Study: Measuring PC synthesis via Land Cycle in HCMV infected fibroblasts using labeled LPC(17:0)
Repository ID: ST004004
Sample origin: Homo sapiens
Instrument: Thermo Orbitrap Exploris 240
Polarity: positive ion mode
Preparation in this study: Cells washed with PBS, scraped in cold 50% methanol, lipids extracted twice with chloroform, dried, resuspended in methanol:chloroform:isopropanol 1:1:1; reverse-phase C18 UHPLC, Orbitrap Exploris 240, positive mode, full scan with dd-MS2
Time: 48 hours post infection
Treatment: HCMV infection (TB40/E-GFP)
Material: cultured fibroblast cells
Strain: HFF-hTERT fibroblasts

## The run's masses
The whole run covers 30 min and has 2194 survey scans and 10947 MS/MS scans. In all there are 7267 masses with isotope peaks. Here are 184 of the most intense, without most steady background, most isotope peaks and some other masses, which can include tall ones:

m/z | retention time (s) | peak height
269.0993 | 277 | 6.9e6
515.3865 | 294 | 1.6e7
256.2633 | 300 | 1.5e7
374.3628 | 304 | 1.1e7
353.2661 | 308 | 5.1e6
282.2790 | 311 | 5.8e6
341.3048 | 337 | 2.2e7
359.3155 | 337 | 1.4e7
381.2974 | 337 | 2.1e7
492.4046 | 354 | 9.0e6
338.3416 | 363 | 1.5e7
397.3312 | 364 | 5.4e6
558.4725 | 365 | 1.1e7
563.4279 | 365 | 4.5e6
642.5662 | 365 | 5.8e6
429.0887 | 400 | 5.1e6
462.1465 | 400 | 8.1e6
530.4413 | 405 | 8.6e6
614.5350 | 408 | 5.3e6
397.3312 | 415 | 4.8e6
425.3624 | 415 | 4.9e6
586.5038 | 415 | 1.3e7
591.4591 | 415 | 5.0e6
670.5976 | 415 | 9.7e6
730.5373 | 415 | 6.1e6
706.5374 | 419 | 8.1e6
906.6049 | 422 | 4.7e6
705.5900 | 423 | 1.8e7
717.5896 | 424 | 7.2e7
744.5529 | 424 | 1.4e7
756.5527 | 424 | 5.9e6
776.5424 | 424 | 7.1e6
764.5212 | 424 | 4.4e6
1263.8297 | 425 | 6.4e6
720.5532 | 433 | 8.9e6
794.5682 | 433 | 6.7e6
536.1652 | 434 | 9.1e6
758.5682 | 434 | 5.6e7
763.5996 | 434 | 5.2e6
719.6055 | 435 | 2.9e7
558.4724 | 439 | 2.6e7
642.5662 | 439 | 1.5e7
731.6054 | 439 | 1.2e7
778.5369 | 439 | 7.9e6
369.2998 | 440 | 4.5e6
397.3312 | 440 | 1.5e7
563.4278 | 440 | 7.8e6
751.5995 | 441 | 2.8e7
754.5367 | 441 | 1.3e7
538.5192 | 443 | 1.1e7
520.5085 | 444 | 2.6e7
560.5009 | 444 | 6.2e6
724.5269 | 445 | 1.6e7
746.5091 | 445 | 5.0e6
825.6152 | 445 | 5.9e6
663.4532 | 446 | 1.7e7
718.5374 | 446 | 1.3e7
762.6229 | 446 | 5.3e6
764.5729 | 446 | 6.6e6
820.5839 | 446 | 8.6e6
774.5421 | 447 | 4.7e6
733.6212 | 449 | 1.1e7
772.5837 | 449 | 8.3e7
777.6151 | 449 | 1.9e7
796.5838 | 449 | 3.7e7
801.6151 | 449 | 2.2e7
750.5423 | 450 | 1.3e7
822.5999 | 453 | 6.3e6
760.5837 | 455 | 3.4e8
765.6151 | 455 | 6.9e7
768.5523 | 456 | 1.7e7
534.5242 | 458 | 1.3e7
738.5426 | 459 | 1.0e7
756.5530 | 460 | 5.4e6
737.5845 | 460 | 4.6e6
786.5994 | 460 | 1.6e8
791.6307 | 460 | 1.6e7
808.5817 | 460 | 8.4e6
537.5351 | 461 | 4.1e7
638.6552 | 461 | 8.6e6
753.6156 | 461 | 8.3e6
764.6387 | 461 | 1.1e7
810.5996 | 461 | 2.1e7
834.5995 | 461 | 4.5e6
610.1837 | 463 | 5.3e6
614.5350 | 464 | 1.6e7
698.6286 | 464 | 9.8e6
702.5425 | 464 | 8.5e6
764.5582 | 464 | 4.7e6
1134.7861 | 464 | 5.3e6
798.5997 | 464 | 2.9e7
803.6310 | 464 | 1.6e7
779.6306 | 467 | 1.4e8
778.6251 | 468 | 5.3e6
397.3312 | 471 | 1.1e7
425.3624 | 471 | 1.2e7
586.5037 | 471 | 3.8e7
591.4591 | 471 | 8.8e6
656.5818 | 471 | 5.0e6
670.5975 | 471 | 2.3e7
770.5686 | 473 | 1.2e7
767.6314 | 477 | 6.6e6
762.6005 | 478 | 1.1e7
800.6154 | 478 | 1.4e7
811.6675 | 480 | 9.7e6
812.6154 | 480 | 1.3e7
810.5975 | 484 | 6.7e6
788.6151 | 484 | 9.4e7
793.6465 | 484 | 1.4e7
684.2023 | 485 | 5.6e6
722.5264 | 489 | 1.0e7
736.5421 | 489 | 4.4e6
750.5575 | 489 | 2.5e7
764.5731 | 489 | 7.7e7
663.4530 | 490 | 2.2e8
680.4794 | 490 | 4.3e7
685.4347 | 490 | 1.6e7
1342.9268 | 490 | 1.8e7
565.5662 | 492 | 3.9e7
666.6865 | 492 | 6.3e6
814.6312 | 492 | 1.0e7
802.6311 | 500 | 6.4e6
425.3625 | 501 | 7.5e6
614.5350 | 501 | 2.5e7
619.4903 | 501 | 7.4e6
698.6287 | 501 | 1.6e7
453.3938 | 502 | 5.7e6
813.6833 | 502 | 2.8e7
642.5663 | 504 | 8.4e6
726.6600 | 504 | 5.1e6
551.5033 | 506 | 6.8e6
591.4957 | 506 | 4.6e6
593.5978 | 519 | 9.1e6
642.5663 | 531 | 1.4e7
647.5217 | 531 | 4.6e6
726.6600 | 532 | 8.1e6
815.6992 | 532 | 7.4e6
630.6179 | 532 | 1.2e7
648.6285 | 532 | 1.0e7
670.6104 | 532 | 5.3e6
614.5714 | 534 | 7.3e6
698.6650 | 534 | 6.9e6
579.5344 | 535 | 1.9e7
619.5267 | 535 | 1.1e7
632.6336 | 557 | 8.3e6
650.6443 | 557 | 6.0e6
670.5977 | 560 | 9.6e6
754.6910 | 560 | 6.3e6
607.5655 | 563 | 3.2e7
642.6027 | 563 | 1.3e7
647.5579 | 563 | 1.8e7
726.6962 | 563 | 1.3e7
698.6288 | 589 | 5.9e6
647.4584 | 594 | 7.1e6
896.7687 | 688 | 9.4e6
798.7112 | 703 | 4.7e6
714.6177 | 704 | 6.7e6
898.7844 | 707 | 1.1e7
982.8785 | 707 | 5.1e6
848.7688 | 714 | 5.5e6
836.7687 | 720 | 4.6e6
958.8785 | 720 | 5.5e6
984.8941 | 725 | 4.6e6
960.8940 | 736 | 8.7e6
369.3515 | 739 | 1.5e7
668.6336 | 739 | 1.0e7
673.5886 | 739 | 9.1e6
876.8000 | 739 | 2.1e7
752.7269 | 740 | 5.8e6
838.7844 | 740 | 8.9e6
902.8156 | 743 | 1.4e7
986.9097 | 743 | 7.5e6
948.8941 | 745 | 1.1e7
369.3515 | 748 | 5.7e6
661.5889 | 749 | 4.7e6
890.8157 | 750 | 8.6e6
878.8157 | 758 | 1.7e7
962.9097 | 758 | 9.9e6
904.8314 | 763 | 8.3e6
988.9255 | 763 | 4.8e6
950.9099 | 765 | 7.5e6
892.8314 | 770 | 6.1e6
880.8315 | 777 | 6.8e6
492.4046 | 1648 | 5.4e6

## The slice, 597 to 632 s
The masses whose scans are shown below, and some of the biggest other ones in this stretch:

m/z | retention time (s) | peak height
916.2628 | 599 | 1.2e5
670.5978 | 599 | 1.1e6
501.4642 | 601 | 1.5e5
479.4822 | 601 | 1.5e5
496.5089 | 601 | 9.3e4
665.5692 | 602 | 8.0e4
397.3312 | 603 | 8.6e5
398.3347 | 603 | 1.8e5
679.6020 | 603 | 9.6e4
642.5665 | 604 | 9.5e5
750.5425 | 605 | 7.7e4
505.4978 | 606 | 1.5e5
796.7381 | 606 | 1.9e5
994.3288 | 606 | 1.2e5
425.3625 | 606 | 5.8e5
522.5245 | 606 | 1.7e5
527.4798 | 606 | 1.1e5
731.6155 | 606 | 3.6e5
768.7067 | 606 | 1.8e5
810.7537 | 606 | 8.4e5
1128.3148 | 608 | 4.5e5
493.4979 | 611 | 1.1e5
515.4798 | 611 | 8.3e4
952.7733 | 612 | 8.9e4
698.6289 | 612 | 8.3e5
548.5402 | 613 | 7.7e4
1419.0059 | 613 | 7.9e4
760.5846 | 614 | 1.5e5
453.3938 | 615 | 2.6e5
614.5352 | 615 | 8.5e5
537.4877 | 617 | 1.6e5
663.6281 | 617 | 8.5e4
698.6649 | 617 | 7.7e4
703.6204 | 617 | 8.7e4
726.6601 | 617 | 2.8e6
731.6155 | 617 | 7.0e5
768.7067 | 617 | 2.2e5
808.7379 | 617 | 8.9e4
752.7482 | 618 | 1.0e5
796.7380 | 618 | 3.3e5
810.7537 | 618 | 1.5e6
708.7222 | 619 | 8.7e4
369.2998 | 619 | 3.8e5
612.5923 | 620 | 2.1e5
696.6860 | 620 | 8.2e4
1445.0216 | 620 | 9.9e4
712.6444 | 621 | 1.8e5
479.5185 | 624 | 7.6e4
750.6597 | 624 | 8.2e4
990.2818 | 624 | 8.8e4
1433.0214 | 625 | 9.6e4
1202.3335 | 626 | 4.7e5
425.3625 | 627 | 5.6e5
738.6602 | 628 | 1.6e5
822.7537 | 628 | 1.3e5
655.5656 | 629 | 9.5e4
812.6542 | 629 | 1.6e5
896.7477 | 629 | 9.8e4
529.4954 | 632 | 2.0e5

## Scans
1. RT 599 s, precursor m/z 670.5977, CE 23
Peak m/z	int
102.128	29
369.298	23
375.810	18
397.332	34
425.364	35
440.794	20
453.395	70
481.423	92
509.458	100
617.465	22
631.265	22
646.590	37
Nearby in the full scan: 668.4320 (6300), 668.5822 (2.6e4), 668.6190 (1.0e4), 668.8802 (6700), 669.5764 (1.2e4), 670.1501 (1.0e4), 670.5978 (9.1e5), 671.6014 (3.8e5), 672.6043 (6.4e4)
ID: Ion formula C40H80NO6+; adduct and structure open. Confidence 0.99.
Fragment ions: 397.332 = C24H45O4+; 425.364 = C26H49O4+; 453.395 = C28H53O4+; 509.458 = C32H61O4+ (C8H19NO2 lost)

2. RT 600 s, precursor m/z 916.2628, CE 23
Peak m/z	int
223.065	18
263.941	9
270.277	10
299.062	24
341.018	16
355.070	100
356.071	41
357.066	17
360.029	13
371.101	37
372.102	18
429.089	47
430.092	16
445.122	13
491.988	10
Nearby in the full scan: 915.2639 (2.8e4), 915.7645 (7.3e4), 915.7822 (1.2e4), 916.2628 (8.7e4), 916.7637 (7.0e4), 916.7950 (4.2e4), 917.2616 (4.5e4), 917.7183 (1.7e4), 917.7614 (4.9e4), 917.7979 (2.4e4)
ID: Reads as siloxane background ion. Confidence 0.95. The spectrum may be mixed.

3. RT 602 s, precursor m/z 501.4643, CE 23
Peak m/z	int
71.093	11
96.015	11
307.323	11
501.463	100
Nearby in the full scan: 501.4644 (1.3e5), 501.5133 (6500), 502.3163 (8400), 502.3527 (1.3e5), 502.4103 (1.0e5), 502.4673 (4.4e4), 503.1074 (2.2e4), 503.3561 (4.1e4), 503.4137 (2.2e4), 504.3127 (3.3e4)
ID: Ion formula C32H62NaO2+; adduct and structure open. Another ion of the same compound would help confirm this.

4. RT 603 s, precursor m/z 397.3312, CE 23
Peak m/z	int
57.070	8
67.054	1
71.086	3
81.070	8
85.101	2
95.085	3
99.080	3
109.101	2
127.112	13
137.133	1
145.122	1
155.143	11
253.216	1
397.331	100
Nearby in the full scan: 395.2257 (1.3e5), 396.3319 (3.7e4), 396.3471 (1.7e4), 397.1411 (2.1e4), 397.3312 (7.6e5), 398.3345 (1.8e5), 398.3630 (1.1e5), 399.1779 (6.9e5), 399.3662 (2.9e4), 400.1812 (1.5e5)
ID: Ion formula C24H45O4+; adduct and structure open. Confidence 0.99. Class: Fatty Acyls. Possibly formed in the source.
Fragment ions: 57.070 = C4H9+; 67.054 = C5H7+; 71.086 = C5H11+; 81.070 = C6H9+; 85.101 = C6H13+; 95.085 = C7H11+; 99.080 = C6H11O+; 109.101 = C8H13+; 127.112 = C8H15O+; 137.133 = C10H17+; 145.122 = C8H17O2+; 155.143 = C10H19O+; 253.216 = C16H29O2+ (C8H16O2 lost); 397.331 = C24H45O4+ (precursor)

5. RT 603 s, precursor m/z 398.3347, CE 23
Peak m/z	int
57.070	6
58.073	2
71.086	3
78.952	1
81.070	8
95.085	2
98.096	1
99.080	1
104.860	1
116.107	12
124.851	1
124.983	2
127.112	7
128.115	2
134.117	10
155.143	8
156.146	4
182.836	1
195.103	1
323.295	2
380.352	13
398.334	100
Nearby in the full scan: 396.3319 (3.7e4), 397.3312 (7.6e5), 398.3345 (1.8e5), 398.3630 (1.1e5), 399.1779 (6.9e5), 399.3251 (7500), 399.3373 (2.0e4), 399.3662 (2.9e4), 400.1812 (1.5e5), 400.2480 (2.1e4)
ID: Ion formula C24H45O4+; adduct and structure open. The selected precursor is its M+1 isotope peak.

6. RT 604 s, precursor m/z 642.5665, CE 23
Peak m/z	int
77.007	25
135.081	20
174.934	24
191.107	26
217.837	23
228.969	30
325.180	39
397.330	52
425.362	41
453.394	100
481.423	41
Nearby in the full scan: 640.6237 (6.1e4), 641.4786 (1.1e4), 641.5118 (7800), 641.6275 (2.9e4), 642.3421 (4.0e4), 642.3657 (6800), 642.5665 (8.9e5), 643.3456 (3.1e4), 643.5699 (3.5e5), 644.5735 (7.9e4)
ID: Best ion formula, uncertain: C38H76NO6+.
Fragment ions: 135.081 = C9H11O+; 191.107 = C12H15O2+; 397.330 = C24H45O4+; 425.362 = C26H49O4+; 453.394 = C28H53O4+ (C10H23NO2 lost)

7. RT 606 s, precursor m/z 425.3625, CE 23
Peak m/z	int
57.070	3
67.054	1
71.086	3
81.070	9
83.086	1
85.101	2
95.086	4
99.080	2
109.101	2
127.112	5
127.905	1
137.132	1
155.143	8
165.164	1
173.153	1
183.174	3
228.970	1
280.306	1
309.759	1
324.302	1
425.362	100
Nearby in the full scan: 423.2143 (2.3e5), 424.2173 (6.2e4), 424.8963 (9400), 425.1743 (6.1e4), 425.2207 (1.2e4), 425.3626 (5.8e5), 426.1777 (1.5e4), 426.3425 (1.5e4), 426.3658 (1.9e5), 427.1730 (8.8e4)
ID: Ion formula C26H49O4+; adduct and structure open. Possibly formed in the source. Confidence 1.00.
Fragment ions: 57.070 = C4H9+; 67.054 = C5H7+; 71.086 = C5H11+; 81.070 = C6H9+; 83.086 = C6H11+; 85.101 = C6H13+; 95.086 = C7H11+; 99.080 = C6H11O+; 109.101 = C8H13+; 127.112 = C8H15O+; 137.132 = C10H17+; 155.143 = C10H19O+; 165.164 = C12H21+; 173.153 = C10H21O2+; 183.174 = C12H23O+; 425.362 = C26H49O4+ (precursor)

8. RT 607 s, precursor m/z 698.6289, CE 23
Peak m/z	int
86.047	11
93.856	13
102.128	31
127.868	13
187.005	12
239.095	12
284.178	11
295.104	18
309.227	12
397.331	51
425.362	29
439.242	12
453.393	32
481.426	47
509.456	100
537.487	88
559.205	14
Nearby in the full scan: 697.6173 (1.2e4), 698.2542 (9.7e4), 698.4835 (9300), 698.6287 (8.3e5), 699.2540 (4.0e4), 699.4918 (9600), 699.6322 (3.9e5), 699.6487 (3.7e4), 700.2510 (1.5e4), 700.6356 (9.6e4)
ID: Ion formula C42H84NO6+; adduct and structure open. Confidence 0.99.
Fragment ions: 309.227 = C15H33O6+; 397.331 = C24H45O4+; 425.362 = C26H49O4+; 453.393 = C28H53O4+; 481.426 = C30H57O4+; 509.456 = C32H61O4+ (C10H23NO2 lost); 537.487 = C34H65O4+ (C8H19NO2 lost)

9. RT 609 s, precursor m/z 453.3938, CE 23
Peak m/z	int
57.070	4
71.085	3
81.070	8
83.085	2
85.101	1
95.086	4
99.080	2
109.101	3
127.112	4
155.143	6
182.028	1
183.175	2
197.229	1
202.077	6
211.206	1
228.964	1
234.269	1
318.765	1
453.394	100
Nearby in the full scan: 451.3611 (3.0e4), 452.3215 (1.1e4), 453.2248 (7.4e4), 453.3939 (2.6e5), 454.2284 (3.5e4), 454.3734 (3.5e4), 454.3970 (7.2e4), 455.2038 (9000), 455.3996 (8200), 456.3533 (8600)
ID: Ion formula C28H53O4+; adduct and structure open. Possibly formed in the source. Confidence 0.94.
Fragment ions: 57.070 = C4H9+; 71.085 = C5H11+; 81.070 = C6H9+; 83.085 = C6H11+; 85.101 = C6H13+; 95.086 = C7H11+; 99.080 = C6H11O+; 109.101 = C8H13+; 127.112 = C8H15O+; 155.143 = C10H19O+; 183.175 = C12H23O+; 211.206 = C14H27O+; 453.394 = C28H53O4+ (precursor)

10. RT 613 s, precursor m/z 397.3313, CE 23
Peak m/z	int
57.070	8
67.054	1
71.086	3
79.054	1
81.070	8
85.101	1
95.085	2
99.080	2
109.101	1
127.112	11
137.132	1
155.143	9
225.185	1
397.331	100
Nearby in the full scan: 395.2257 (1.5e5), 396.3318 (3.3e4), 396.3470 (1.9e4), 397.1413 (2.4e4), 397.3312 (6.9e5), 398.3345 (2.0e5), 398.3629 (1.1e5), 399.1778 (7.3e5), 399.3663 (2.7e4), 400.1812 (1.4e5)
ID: Ion formula C24H45O4+; adduct and structure open. Confidence 0.99. Class: Fatty Acyls. Possibly formed in the source.
Fragment ions: 57.070 = C4H9+; 67.054 = C5H7+; 71.086 = C5H11+; 79.054 = C6H7+; 81.070 = C6H9+; 85.101 = C6H13+; 95.085 = C7H11+; 99.080 = C6H11O+; 109.101 = C8H13+; 127.112 = C8H15O+; 137.132 = C10H17+; 155.143 = C10H19O+; 225.185 = C14H25O2+ (C10H20O2 lost); 397.331 = C24H45O4+ (precursor)

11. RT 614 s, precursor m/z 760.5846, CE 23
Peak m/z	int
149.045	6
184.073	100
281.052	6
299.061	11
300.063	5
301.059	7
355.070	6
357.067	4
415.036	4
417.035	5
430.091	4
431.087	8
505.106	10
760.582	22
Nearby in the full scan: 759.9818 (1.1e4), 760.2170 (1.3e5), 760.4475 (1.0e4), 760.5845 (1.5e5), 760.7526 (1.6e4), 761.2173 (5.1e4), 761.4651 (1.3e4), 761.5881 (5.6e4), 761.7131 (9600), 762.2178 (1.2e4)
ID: Ion C42H83NO8P+, likely [M+H]+ of C42H82NO8P; structure open. Confidence 0.94.
Fragment ions: 149.045 = C5H9O5+; 184.073 = C5H15NO4P+; 760.582 = C42H83NO8P+ (precursor)

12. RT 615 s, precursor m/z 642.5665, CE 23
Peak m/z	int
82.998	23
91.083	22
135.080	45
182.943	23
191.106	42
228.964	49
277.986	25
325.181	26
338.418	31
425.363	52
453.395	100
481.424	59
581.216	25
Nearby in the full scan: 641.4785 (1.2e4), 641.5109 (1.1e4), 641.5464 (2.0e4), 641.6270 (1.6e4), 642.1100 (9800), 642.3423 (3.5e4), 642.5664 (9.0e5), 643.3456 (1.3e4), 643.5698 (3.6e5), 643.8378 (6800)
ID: Best ion formula, uncertain: C38H76NO6+.
Fragment ions: 135.080 = C9H11O+; 191.106 = C12H15O2+; 425.363 = C26H49O4+; 453.395 = C28H53O4+ (C10H23NO2 lost); 481.424 = C30H57O4+ (C8H19NO2 lost)

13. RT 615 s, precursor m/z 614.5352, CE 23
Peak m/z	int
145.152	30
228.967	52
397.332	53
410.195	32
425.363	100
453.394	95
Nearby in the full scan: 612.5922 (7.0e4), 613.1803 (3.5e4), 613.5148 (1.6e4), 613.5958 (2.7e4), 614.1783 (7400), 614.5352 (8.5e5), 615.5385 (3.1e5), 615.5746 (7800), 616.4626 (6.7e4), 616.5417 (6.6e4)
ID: Best ion formula, uncertain: C36H72NO6+.
Fragment ions: 397.332 = C24H45O4+; 425.363 = C26H49O4+ (C10H23NO2 lost); 453.394 = C28H53O4+ (C8H19NO2 lost)

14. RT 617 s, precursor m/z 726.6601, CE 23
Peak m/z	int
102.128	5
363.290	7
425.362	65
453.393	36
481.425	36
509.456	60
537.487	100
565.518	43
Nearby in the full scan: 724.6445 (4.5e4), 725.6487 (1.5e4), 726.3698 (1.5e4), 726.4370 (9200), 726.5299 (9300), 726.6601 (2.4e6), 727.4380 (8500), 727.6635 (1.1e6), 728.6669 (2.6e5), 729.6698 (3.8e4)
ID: Ion formula C44H88NO6+; adduct and structure open. Confidence 0.99.
Fragment ions: 363.290 = C23H39O3+; 425.362 = C26H49O4+; 453.393 = C28H53O4+; 481.425 = C30H57O4+; 509.456 = C32H61O4+; 537.487 = C34H65O4+ (C10H23NO2 lost); 565.518 = C36H69O4+ (C8H19NO2 lost)

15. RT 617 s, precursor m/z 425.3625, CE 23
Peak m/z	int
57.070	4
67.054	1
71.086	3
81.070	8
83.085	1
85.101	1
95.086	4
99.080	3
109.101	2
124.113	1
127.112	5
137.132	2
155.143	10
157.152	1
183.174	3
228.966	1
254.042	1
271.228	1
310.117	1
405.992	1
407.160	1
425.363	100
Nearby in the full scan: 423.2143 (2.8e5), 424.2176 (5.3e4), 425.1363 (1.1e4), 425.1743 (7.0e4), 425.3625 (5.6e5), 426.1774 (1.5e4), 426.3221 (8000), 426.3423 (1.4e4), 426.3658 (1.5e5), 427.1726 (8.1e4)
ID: Ion formula C26H49O4+; adduct and structure open. Possibly formed in the source. Confidence 1.00.
Fragment ions: 57.070 = C4H9+; 67.054 = C5H7+; 71.086 = C5H11+; 81.070 = C6H9+; 83.085 = C6H11+; 85.101 = C6H13+; 95.086 = C7H11+; 99.080 = C6H11O+; 109.101 = C8H13+; 127.112 = C8H15O+; 137.132 = C10H17+; 155.143 = C10H19O+; 183.174 = C12H23O+; 425.363 = C26H49O4+ (precursor)

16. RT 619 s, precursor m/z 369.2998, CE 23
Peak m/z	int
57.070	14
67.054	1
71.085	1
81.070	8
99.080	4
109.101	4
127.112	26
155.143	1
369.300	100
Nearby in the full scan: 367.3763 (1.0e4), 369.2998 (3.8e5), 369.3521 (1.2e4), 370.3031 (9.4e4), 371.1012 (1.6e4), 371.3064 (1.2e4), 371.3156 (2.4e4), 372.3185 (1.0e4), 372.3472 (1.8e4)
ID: Ion formula C22H41O4+; adduct and structure open. Possibly formed in the source. Confidence 1.00.
Fragment ions: 57.070 = C4H9+; 67.054 = C5H7+; 71.085 = C5H11+; 81.070 = C6H9+; 99.080 = C6H11O+; 109.101 = C8H13+; 127.112 = C8H15O+; 155.143 = C10H19O+; 369.300 = C22H41O4+ (precursor)

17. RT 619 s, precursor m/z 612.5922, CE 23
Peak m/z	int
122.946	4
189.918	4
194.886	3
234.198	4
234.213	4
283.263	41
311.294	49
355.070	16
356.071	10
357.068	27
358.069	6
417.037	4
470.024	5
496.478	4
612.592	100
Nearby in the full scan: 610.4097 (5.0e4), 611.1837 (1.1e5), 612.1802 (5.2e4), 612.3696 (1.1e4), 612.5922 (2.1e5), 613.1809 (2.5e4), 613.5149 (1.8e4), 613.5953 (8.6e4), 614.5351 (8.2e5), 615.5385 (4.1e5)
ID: Tentatively Glycol distearate, CCCCCCCCCCCCCCCCCC(=O)OCCOC(=O)CCCCCCCCCCCCCCCCC or a related isomer (C38H74O4, [M+NH4]+). Confidence 0.58.
Fragment ions: 283.263 = C18H35O2+; 311.294 = C20H39O2+; 612.592 = C38H78NO4+ (precursor)

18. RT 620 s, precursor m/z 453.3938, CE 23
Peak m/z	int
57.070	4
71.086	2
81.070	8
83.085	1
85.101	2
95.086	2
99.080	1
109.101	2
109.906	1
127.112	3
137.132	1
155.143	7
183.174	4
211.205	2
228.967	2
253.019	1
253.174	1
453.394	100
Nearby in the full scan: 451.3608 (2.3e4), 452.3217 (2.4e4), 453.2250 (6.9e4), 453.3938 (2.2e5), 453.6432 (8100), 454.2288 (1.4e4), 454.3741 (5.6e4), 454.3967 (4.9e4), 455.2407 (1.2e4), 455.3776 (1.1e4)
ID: Ion formula C28H53O4+; adduct and structure open. Possibly formed in the source. Confidence 0.94.
Fragment ions: 57.070 = C4H9+; 71.086 = C5H11+; 81.070 = C6H9+; 83.085 = C6H11+; 85.101 = C6H13+; 95.086 = C7H11+; 99.080 = C6H11O+; 109.101 = C8H13+; 127.112 = C8H15O+; 137.132 = C10H17+; 155.143 = C10H19O+; 183.174 = C12H23O+; 211.205 = C14H27O+; 453.394 = C28H53O4+ (precursor)

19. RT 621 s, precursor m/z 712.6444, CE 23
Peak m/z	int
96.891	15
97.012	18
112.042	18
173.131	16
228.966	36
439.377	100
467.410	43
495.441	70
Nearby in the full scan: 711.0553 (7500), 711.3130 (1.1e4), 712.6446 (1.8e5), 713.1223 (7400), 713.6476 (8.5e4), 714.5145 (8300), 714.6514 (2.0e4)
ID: [M+NH4]+ of TG 40:0, C43H82O6 (rule-based lipid annotation).
Fragment ions: 439.377 = C27H51O4+; 467.410 = C29H55O4+; 495.441 = C31H59O4+

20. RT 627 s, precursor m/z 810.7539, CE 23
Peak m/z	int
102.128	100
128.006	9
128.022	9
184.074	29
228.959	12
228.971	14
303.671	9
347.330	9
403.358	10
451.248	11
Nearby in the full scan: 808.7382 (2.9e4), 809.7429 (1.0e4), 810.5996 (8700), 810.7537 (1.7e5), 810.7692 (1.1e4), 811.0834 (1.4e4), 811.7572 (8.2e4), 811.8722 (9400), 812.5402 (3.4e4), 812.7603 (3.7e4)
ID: Ion formula C50H100NO6+; adduct and structure open. Confidence 0.95.
Fragment ions: 102.128 = C6H16N+; 347.330 = C24H43O+; 403.358 = C27H47O2+

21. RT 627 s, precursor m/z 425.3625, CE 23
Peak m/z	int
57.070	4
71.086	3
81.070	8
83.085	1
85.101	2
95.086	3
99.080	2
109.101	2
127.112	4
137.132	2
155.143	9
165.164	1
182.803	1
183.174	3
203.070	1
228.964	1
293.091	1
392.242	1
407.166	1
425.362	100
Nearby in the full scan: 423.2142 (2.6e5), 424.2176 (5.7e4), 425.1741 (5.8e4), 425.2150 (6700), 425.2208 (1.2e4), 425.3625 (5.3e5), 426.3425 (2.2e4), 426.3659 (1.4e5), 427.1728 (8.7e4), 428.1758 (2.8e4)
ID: Ion formula C26H49O4+; adduct and structure open. Possibly formed in the source. Confidence 1.00.
Fragment ions: 57.070 = C4H9+; 71.086 = C5H11+; 81.070 = C6H9+; 83.085 = C6H11+; 85.101 = C6H13+; 95.086 = C7H11+; 99.080 = C6H11O+; 109.101 = C8H13+; 127.112 = C8H15O+; 137.132 = C10H17+; 155.143 = C10H19O+; 165.164 = C12H21+; 183.174 = C12H23O+; 425.362 = C26H49O4+ (precursor)

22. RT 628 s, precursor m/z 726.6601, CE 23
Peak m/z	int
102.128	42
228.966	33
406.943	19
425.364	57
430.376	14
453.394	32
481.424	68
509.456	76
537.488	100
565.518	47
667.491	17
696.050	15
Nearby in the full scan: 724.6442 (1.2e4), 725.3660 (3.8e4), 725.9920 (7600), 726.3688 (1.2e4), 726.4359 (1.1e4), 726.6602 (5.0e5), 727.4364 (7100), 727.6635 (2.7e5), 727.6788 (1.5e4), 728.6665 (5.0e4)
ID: Ion formula C44H88NO6+; adduct and structure open. Confidence 0.99. Class: Glycerolipids.
Fragment ions: 425.364 = C26H49O4+; 453.394 = C28H53O4+; 481.424 = C30H57O4+; 509.456 = C32H61O4+; 537.488 = C34H65O4+ (C10H23NO2 lost); 565.518 = C36H69O4+ (C8H19NO2 lost)

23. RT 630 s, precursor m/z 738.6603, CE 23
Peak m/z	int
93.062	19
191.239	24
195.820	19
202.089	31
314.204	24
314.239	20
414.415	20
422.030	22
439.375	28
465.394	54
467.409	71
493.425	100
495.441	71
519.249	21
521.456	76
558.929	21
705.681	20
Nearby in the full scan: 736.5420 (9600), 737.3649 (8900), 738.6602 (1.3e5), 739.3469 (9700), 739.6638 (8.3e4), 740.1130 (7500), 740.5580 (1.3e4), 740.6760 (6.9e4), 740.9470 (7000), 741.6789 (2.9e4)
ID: Level 3: TG 42:1 | C45H84O6 | [M+NH4]+.
Fragment ions: 465.394 = C29H53O4+; 467.409 = C29H55O4+; 493.425 = C31H57O4+; 495.441 = C31H59O4+; 521.456 = C33H61O4+

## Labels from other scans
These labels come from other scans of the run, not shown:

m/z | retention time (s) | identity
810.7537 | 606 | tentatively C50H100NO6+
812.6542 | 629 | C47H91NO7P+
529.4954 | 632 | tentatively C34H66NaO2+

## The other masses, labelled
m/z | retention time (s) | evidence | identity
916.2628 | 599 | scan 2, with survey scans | probably an isotope peak of 915.7642
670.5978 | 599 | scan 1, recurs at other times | C40H80NO6+ (perhaps background, or a peak's tail)
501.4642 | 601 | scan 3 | probably C32H62NaO2+, which with 479.4822 and 496.5089 fits [M+Na]+ of C32H62O2
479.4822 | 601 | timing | probably [M+H]+ of the molecule that gives 501.4642 (C32H62O2)
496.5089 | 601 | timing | probably [M+NH4]+ of the molecule that gives 501.4642 (C32H62O2)
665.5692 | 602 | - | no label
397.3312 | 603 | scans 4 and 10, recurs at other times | C24H45O4+ (perhaps background, or a peak's tail)
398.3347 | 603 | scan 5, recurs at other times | perhaps an isotope peak of C24H45O4+ (perhaps background, or a peak's tail)
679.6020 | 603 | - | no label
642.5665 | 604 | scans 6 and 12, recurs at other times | tentatively C38H76NO6+ (perhaps background, or a peak's tail)
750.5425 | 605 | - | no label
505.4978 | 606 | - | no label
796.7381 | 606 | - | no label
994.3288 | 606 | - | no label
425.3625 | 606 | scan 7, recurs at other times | C26H49O4+ (perhaps background, or a peak's tail)
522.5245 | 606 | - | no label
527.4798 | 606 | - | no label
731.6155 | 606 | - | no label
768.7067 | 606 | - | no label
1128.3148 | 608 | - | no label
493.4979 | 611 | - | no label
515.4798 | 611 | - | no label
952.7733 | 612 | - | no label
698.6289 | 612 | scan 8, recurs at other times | C42H84NO6+ (perhaps background, or a peak's tail)
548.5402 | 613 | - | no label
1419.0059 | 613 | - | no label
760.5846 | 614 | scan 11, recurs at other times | probably C42H82NO8P [M+H]+ (perhaps background, or a peak's tail)
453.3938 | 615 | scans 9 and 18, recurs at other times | C28H53O4+ (perhaps background, or a peak's tail)
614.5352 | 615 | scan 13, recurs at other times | tentatively C36H72NO6+ (perhaps background, or a peak's tail)
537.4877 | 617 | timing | probably an in-source fragment of the molecule that gives 726.6601 (C44H88NO6+)
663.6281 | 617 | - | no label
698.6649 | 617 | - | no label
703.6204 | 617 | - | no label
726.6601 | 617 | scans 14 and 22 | C44H88NO6+
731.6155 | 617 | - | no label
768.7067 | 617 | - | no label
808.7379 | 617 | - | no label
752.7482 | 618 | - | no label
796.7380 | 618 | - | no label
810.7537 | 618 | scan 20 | C50H100NO6+
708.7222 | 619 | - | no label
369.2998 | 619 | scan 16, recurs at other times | C22H41O4+ (perhaps background, or a peak's tail)
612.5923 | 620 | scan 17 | tentatively Glycol distearate or an isomer, C38H74O4 [M+NH4]+, usually a lab contaminant
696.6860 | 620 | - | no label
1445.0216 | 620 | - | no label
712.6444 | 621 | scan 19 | TG 40:0, C43H82O6 [M+NH4]+
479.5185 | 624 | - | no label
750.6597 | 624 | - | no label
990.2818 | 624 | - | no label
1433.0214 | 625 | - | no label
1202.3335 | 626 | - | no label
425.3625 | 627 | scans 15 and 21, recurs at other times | C26H49O4+ (perhaps background, or a peak's tail)
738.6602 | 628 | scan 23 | TG 42:1, C45H84O6 [M+NH4]+
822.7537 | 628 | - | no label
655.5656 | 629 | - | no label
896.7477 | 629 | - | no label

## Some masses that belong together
- At 601 s, 3 masses probably come from one molecule, C32H62O2: 501.4642 [M+Na]+, 479.4822 [M+H]+ and 496.5089 [M+NH4]+.